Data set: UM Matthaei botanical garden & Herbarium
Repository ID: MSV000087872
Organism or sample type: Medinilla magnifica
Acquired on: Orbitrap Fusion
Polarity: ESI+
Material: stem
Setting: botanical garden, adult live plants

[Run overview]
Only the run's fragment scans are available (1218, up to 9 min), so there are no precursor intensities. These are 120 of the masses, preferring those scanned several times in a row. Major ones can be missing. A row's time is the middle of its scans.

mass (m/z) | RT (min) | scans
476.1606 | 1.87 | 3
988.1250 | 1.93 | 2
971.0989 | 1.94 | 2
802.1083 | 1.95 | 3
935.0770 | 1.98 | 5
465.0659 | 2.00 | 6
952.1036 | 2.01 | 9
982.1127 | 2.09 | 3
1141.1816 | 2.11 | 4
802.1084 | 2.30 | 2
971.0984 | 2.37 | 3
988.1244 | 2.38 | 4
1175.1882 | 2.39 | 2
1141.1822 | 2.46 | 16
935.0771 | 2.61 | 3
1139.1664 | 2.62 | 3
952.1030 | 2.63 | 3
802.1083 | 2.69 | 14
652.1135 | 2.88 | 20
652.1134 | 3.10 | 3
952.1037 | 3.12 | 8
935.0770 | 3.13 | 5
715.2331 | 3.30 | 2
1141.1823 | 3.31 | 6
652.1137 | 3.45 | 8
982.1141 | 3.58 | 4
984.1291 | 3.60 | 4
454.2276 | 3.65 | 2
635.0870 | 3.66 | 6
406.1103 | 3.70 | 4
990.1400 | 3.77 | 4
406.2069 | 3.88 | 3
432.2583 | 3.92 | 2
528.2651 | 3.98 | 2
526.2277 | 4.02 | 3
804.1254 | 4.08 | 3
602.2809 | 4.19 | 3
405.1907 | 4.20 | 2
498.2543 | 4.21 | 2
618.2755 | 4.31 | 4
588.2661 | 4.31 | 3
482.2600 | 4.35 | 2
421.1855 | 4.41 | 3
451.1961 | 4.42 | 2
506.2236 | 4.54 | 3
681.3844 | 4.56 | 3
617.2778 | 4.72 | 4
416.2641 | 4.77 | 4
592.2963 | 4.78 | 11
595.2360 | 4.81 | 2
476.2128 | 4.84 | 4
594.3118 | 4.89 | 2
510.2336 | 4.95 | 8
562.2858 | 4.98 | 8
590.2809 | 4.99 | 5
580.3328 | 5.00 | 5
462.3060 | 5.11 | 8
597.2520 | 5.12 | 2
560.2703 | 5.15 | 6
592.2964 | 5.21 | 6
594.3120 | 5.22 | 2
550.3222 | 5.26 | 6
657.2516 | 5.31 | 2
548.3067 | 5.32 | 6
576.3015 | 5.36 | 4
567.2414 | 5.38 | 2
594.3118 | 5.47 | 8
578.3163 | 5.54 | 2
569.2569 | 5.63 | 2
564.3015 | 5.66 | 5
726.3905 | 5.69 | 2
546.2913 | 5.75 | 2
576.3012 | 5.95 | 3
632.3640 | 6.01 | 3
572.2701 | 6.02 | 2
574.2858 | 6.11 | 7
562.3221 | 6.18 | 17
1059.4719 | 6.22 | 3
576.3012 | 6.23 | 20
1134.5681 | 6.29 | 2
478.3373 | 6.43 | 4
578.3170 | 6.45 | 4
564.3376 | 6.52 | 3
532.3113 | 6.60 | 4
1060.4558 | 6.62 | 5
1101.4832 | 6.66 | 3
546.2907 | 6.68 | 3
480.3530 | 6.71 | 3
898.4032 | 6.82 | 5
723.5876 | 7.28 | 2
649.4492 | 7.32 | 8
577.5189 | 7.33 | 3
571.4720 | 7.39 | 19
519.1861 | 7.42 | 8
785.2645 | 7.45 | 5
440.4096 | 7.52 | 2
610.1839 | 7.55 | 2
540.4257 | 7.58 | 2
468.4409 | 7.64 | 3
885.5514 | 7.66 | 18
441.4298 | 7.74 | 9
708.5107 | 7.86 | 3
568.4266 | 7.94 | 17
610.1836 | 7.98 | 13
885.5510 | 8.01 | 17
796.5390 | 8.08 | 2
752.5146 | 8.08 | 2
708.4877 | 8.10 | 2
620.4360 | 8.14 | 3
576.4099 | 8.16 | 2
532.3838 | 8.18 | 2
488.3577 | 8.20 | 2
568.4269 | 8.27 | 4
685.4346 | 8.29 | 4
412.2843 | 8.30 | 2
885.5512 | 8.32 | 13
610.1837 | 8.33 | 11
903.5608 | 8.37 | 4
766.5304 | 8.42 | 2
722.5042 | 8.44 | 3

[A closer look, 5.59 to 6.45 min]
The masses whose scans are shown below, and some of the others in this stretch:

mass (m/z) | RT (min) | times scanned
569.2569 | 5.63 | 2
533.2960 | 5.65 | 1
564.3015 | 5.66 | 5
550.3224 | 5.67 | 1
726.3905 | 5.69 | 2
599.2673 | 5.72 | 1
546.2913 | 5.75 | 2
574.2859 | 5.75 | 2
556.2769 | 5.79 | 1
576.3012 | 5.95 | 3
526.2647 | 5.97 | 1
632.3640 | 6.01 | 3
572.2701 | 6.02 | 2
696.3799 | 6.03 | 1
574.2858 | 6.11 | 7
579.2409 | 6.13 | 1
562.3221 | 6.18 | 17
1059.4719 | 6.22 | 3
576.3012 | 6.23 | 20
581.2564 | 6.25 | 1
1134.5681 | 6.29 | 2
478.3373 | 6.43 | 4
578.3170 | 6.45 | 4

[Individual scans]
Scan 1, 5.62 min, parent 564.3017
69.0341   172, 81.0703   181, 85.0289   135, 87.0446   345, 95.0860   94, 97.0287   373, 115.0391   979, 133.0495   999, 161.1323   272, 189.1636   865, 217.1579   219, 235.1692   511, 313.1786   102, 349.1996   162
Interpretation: Likely formula C26H42O12 ([M+NH4]+, ion C26H46NO12+).
Peak assignments: 69.0341 C4H5O+ | 81.0703 C6H9+ | 85.0289 C4H5O2+ | 87.0446 C4H7O2+ | 95.0860 C7H11+ | 97.0287 C5H5O2+ | 115.0391 C5H7O3+ | 133.0495 C5H9O4+ | 161.1323 C12H17+ | 189.1636 C14H21+ | 217.1579 C15H21O+ | 235.1692 C15H23O2+

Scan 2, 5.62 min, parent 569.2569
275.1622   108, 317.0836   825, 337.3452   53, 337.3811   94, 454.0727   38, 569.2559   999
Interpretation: Comes out with scan 1, and together they fit one molecule, C26H42O12, as [M+NH4]+ there and [M+Na]+ here. The ion is then C26H42NaO12+.
Peak assignments: 275.1622 C15H24NaO3+ | 317.0836 C11H18NaO9+ | 569.2559 C26H42NaO12+ (precursor)

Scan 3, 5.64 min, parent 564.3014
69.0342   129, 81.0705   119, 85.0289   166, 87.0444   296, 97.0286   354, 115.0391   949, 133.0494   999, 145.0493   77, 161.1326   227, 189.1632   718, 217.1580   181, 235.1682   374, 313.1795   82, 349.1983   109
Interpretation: Likely formula C26H42O12 ([M+NH4]+, ion C26H46NO12+).
Peak assignments: 69.0342 C4H5O+ | 81.0705 C6H9+ | 85.0289 C4H5O2+ | 87.0444 C4H7O2+ | 97.0286 C5H5O2+ | 115.0391 C5H7O3+ | 133.0494 C5H9O4+ | 145.0493 C6H9O4+ | 161.1326 C12H17+ | 189.1632 C14H21+ | 217.1580 C15H21O+

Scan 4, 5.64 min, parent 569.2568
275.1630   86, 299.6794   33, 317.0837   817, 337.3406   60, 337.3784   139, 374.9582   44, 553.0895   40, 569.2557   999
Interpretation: Appears at about the same time as scan 1, and the two masses fit one molecule, C26H42O12, as [M+NH4]+ there and [M+Na]+ here. That would make the ion C26H42NaO12+.
Peak assignments: 275.1630 C15H24NaO3+ | 317.0837 C11H18NaO9+ | 569.2557 C26H42NaO12+ (precursor)

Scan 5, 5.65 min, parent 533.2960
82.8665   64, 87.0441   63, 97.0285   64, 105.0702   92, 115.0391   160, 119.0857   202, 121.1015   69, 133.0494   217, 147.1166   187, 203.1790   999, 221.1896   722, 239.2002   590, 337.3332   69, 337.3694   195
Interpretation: Ion formula C26H45O11+; adduct and structure open.
Peak assignments: 87.0441 C4H7O2+ | 97.0285 C5H5O2+ | 105.0702 C8H9+ | 115.0391 C5H7O3+ | 119.0857 C9H11+ | 121.1015 C9H13+ | 133.0494 C5H9O4+ | 147.1166 C11H15+ | 203.1790 C15H23+ | 221.1896 C15H25O+ | 239.2002 C15H27O2+

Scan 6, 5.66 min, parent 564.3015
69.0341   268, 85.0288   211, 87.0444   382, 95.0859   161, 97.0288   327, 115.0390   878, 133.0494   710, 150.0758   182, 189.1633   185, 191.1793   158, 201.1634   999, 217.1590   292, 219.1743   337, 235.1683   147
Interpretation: Likely formula C26H42O12 ([M+NH4]+, ion C26H46NO12+).
Peak assignments: 69.0341 C4H5O+ | 85.0288 C4H5O2+ | 87.0444 C4H7O2+ | 95.0859 C7H11+ | 97.0288 C5H5O2+ | 115.0390 C5H7O3+ | 133.0494 C5H9O4+ | 150.0758 C5H12NO4+ | 189.1633 C14H21+ | 191.1793 C14H23+ | 201.1634 C15H21+ | 217.1590 C15H21O+ | 219.1743 C15H23O+ | 235.1683 C15H23O2+

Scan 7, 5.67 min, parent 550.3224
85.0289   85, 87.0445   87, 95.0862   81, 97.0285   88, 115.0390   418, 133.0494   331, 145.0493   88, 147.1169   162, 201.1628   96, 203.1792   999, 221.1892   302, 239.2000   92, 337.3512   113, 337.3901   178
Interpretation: Likely formula C26H44O11 ([M+NH4]+, ion C26H48NO11+). Likely class: Prenol lipids.
Peak assignments: 85.0289 C4H5O2+ | 87.0445 C4H7O2+ | 95.0862 C7H11+ | 97.0285 C5H5O2+ | 115.0390 C5H7O3+ | 133.0494 C5H9O4+ | 145.0493 C6H9O4+ | 147.1169 C11H15+ | 203.1792 C15H23+ | 221.1892 C15H25O+ | 239.2000 C15H27O2+

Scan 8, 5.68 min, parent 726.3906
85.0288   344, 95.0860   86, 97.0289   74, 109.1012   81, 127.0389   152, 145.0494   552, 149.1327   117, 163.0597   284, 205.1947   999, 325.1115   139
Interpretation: Likely formula C33H56O16 ([M+NH4]+, ion C33H60NO16+).
Peak assignments: 85.0288 C4H5O2+ | 95.0860 C7H11+ | 97.0289 C5H5O2+ | 109.1012 C8H13+ | 127.0389 C6H7O3+ | 145.0494 C6H9O4+ | 149.1327 C11H17+ | 163.0597 C6H11O5+ | 205.1947 C15H25+ | 325.1115 C12H21O10+

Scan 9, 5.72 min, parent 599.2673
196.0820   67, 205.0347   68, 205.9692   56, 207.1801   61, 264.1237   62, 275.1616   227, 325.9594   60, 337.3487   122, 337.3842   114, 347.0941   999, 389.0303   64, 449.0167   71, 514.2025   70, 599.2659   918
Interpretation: Best ion formula, uncertain: C27H44NaO13+.
Peak assignments: 205.0347 C7H9O7+ | 275.1616 C15H24NaO3+ | 347.0941 C12H20NaO10+ | 599.2659 C27H44NaO13+ (precursor)

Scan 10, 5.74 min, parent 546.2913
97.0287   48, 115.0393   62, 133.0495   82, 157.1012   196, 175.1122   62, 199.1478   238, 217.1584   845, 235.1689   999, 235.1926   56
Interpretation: Likely formula C26H40O11 ([M+NH4]+, ion C26H44NO11+). Likely class: Prenol lipids.
Peak assignments: 97.0287 C5H5O2+ | 115.0393 C5H7O3+ | 133.0495 C5H9O4+ | 157.1012 C12H13+ | 175.1122 C12H15O+ | 199.1478 C15H19+ | 217.1584 C15H21O+ | 235.1689 C15H23O2+

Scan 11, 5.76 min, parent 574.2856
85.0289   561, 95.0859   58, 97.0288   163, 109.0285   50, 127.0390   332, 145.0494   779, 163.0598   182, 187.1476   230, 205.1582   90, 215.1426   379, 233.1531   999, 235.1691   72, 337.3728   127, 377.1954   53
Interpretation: Likely formula C27H40O12 ([M+NH4]+, ion C27H44NO12+).
Peak assignments: 85.0289 C4H5O2+ | 95.0859 C7H11+ | 97.0288 C5H5O2+ | 109.0285 C6H5O2+ | 127.0390 C6H7O3+ | 145.0494 C6H9O4+ | 163.0598 C6H11O5+ | 187.1476 C14H19+ | 205.1582 C14H21O+ | 215.1426 C15H19O+ | 233.1531 C15H21O2+ | 235.1691 C15H23O2+ | 377.1954 C21H29O6+ loss of C6H15NO6

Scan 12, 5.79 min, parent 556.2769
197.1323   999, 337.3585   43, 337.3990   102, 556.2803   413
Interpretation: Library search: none. Tentative formulas, best first: C27H42NO11+, score 0.10.

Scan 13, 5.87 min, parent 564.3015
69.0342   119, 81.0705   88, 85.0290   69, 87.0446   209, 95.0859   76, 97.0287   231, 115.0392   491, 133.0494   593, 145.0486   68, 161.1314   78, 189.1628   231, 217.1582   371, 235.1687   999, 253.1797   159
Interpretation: Likely formula C26H42O12 ([M+NH4]+, ion C26H46NO12+).
Peak assignments: 69.0342 C4H5O+ | 81.0705 C6H9+ | 85.0290 C4H5O2+ | 87.0446 C4H7O2+ | 95.0859 C7H11+ | 97.0287 C5H5O2+ | 115.0392 C5H7O3+ | 133.0494 C5H9O4+ | 217.1582 C15H21O+ | 235.1687 C15H23O2+ | 253.1797 C15H25O3+

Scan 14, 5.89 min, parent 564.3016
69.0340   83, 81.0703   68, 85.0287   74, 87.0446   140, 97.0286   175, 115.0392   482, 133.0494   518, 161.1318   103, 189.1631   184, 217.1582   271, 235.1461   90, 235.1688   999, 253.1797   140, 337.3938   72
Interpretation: Likely formula C26H42O12 ([M+NH4]+, ion C26H46NO12+).
Peak assignments: 69.0340 C4H5O+ | 81.0703 C6H9+ | 85.0287 C4H5O2+ | 87.0446 C4H7O2+ | 97.0286 C5H5O2+ | 115.0392 C5H7O3+ | 133.0494 C5H9O4+ | 161.1318 C12H17+ | 189.1631 C14H21+ | 217.1582 C15H21O+ | 235.1688 C15H23O2+ | 253.1797 C15H25O3+

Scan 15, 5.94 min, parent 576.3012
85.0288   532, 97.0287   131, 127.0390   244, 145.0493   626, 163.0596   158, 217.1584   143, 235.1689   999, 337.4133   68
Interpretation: Likely formula C27H42O12 ([M+NH4]+, ion C27H46NO12+). Likely class: Prenol lipids.
Peak assignments: 85.0288 C4H5O2+ | 97.0287 C5H5O2+ | 127.0390 C6H7O3+ | 145.0493 C6H9O4+ | 163.0596 C6H11O5+ | 217.1584 C15H21O+ | 235.1689 C15H23O2+

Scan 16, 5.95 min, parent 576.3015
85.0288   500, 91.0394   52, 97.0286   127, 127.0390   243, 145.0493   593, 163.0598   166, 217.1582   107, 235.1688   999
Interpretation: Likely formula C27H42O12 ([M+NH4]+, ion C27H46NO12+). Likely class: Prenol lipids.
Peak assignments: 85.0288 C4H5O2+ | 91.0394 C3H7O3+ | 97.0286 C5H5O2+ | 127.0390 C6H7O3+ | 145.0493 C6H9O4+ | 163.0598 C6H11O5+ | 217.1582 C15H21O+ | 235.1688 C15H23O2+

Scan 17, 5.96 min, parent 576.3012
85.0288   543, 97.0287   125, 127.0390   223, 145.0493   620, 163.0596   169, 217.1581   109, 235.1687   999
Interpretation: Likely formula C27H42O12 ([M+NH4]+, ion C27H46NO12+). Likely class: Prenol lipids.
Peak assignments: 85.0288 C4H5O2+ | 97.0287 C5H5O2+ | 127.0390 C6H7O3+ | 145.0493 C6H9O4+ | 163.0596 C6H11O5+ | 217.1581 C15H21O+ | 235.1687 C15H23O2+

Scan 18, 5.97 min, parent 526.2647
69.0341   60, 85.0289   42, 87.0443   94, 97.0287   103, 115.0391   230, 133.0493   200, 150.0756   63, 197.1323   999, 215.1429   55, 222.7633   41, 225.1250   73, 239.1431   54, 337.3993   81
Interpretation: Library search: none. Tentative formulas, best first: C26H40NO10+, score 0.84. Under C26H40NO10+: assigned product ions: 239.1431 C17H19O+, 215.1429 C15H19O+, 197.1323 C15H17+, 150.0756 C5H12NO4+, 133.0493 C5H9O4+, 115.0391 C5H7O3+, 97.0287 C5H5O2+, 87.0443 C4H7O2+, 85.0289 C4H5O2+, 69.0341 C4H5O+.

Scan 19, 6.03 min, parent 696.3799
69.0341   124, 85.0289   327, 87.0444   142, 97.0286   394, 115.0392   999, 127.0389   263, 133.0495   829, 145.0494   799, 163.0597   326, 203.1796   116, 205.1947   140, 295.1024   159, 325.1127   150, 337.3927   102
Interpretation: Likely formula C32H54O15 ([M+NH4]+, ion C32H58NO15+).
Peak assignments: 69.0341 C4H5O+ | 85.0289 C4H5O2+ | 87.0444 C4H7O2+ | 97.0286 C5H5O2+ | 115.0392 C5H7O3+ | 127.0389 C6H7O3+ | 133.0495 C5H9O4+ | 145.0494 C6H9O4+ | 163.0597 C6H11O5+ | 203.1796 C15H23+ | 205.1947 C15H25+ | 295.1024 C11H19O9+ | 325.1127 C12H21O10+

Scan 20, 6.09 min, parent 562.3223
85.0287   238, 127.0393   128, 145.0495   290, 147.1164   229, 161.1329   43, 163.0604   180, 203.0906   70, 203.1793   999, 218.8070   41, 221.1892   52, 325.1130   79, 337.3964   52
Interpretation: Likely formula C27H44O11 ([M+NH4]+, ion C27H48NO11+). A better scan would help confirm this.
Peak assignments: 85.0287 C4H5O2+ | 127.0393 C6H7O3+ | 145.0495 C6H9O4+ | 147.1164 C11H15+ | 161.1329 C12H17+ | 163.0604 C6H11O5+ | 203.0906 C9H15O5+ | 203.1793 C15H23+ | 221.1892 C15H25O+ | 325.1130 C12H21O10+

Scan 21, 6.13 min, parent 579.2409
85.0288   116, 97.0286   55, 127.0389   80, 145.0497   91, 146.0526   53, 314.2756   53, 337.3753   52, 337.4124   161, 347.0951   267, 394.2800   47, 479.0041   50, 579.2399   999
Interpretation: Best ion formula, uncertain: C27H40NaO12+.
Peak assignments: 85.0288 C4H5O2+ | 97.0286 C5H5O2+ | 127.0389 C6H7O3+ | 145.0497 C6H9O4+ | 347.0951 C12H20NaO10+ | 579.2399 C27H40NaO12+ (precursor)

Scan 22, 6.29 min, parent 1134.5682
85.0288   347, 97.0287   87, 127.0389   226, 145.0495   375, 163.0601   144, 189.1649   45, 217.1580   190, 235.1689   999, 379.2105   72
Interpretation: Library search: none. No formula scored well. Fragments with one fitting formula: 97.0287 C5H5O2+, 85.0288 C4H5O2+.

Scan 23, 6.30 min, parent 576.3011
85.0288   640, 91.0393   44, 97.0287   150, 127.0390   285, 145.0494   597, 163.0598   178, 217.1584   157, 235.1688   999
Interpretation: Likely formula C27H42O12 ([M+NH4]+, ion C27H46NO12+). Likely class: Prenol lipids.
Peak assignments: 85.0288 C4H5O2+ | 91.0393 C3H7O3+ | 97.0287 C5H5O2+ | 127.0390 C6H7O3+ | 145.0494 C6H9O4+ | 163.0598 C6H11O5+ | 217.1584 C15H21O+ | 235.1688 C15H23O2+

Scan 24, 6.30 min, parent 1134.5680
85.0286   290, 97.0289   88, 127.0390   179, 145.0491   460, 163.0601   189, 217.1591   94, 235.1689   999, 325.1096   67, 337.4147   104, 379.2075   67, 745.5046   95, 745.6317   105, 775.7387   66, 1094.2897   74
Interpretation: Appears at about the same time as scan 23, and together they fit one molecule, C27H42O12, as [M+NH4]+ there and [2M+NH4]+ here. That would make the ion C54H88NO24+.
Peak assignments: 85.0286 C4H5O2+ | 97.0289 C5H5O2+ | 127.0390 C6H7O3+ | 145.0491 C6H9O4+ | 163.0601 C6H11O5+ | 217.1591 C15H21O+ | 235.1689 C15H23O2+ | 379.2075 C28H27O+

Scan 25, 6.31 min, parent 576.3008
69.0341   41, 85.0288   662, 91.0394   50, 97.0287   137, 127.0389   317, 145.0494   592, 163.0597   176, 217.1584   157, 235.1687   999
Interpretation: Likely formula C27H42O12 ([M+NH4]+, ion C27H46NO12+). Likely class: Prenol lipids.
Peak assignments: 69.0341 C4H5O+ | 85.0288 C4H5O2+ | 91.0394 C3H7O3+ | 97.0287 C5H5O2+ | 127.0389 C6H7O3+ | 145.0494 C6H9O4+ | 163.0597 C6H11O5+ | 217.1584 C15H21O+ | 235.1687 C15H23O2+

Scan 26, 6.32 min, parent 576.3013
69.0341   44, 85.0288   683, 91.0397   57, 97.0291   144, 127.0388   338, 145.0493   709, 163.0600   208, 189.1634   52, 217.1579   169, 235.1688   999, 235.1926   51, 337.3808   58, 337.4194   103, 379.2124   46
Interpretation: Likely formula C27H42O12 ([M+NH4]+, ion C27H46NO12+).
Peak assignments: 69.0341 C4H5O+ | 85.0288 C4H5O2+ | 91.0397 C3H7O3+ | 97.0291 C5H5O2+ | 127.0388 C6H7O3+ | 145.0493 C6H9O4+ | 163.0600 C6H11O5+ | 189.1634 C14H21+ | 217.1579 C15H21O+ | 235.1688 C15H23O2+ | 379.2124 C21H31O6+ loss of C6H15NO6

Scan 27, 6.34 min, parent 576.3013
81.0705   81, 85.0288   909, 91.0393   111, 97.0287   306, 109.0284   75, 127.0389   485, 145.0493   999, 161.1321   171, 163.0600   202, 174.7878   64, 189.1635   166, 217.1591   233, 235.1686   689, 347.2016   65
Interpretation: Likely formula C27H42O12 ([M+NH4]+, ion C27H46NO12+). Likely class: Prenol lipids.
Peak assignments: 81.0705 C6H9+ | 85.0288 C4H5O2+ | 91.0393 C3H7O3+ | 97.0287 C5H5O2+ | 109.0284 C6H5O2+ | 127.0389 C6H7O3+ | 145.0493 C6H9O4+ | 161.1321 C12H17+ | 163.0600 C6H11O5+ | 189.1635 C14H21+ | 217.1591 C15H21O+ | 235.1686 C15H23O2+

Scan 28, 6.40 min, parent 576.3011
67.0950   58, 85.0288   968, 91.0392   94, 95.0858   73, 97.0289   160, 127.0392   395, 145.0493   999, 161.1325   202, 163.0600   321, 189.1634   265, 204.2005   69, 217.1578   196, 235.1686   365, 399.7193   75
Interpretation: Likely formula C27H42O12 ([M+NH4]+, ion C27H46NO12+). Likely class: Prenol lipids.
Peak assignments: 85.0288 C4H5O2+ | 91.0392 C3H7O3+ | 95.0858 C7H11+ | 97.0289 C5H5O2+ | 127.0392 C6H7O3+ | 145.0493 C6H9O4+ | 161.1325 C12H17+ | 163.0600 C6H11O5+ | 189.1634 C14H21+ | 217.1578 C15H21O+ | 235.1686 C15H23O2+

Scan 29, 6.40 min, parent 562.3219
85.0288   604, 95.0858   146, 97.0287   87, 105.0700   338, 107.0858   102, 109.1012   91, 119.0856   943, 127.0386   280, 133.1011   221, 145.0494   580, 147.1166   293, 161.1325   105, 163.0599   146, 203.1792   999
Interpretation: Likely formula C27H44O11 ([M+NH4]+, ion C27H48NO11+).
Peak assignments: 85.0288 C4H5O2+ | 95.0858 C7H11+ | 97.0287 C5H5O2+ | 105.0700 C8H9+ | 107.0858 C8H11+ | 109.1012 C8H13+ | 119.0856 C9H11+ | 127.0386 C6H7O3+ | 133.1011 C10H13+ | 145.0494 C6H9O4+ | 147.1166 C11H15+ | 161.1325 C12H17+ | 163.0599 C6H11O5+ | 203.1792 C15H23+

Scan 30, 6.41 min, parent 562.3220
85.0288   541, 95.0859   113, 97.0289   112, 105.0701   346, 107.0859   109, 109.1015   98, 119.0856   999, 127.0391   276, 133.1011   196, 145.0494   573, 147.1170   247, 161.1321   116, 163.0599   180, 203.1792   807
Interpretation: Likely formula C27H44O11 ([M+NH4]+, ion C27H48NO11+).
Peak assignments: 85.0288 C4H5O2+ | 95.0859 C7H11+ | 97.0289 C5H5O2+ | 105.0701 C8H9+ | 107.0859 C8H11+ | 109.1015 C8H13+ | 119.0856 C9H11+ | 127.0391 C6H7O3+ | 133.1011 C10H13+ | 145.0494 C6H9O4+ | 147.1170 C11H15+ | 161.1321 C12H17+ | 163.0599 C6H11O5+ | 203.1792 C15H23+

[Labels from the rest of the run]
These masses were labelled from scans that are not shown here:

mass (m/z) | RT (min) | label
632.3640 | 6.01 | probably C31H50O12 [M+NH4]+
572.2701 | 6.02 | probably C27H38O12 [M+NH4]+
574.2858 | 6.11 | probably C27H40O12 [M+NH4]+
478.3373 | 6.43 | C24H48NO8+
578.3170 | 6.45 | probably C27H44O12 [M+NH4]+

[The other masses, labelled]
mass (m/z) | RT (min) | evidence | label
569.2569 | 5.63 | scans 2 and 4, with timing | probably [M+Na]+ of the molecule that gives 564.3015 (C26H42O12)
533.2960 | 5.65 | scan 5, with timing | probably [M+H]+ of the molecule that gives 550.3224 (C26H44O11)
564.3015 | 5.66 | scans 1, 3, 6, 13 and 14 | probably C26H42O12 [M+NH4]+
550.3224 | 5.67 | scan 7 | probably C26H44O11 [M+NH4]+
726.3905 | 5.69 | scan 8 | probably C33H56O16 [M+NH4]+
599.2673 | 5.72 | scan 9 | tentatively C27H44NaO13+
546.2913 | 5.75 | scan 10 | probably C26H40O11 [M+NH4]+
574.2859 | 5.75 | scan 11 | probably C27H40O12 [M+NH4]+
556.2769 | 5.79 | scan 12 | unlabelled
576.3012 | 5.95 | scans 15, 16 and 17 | probably C27H42O12 [M+NH4]+
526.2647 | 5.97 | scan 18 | unlabelled
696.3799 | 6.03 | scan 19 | probably C32H54O15 [M+NH4]+
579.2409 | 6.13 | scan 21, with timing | probably [M+Na]+ of the molecule that gives 574.2858 (C27H40O12)
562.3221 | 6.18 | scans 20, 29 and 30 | probably C27H44O11 [M+NH4]+
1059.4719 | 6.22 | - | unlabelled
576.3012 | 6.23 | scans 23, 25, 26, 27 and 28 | probably C27H42O12 [M+NH4]+
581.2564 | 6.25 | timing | probably [M+Na]+ of the molecule that gives 576.3012 (C27H42O12)
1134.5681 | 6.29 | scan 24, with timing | probably [2M+NH4]+ of the molecule that gives 576.3012 (C27H42O12)

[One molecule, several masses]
- At 5.66 min, 2 masses probably come from one molecule, C26H42O12: 564.3015 [M+NH4]+ and 569.2569 [M+Na]+.
- At 5.67 min, 2 masses probably come from one molecule, C26H44O11: 550.3224 [M+NH4]+ and 533.2960 [M+H]+.
- At 6.11 min, 2 masses probably come from one molecule, C27H40O12: 574.2858 [M+NH4]+ and 579.2409 [M+Na]+.
- At 6.23 min, 3 masses probably come from one molecule, C27H42O12: 576.3012 [M+NH4]+, 581.2564 [M+Na]+ and 1134.5681 [2M+NH4]+.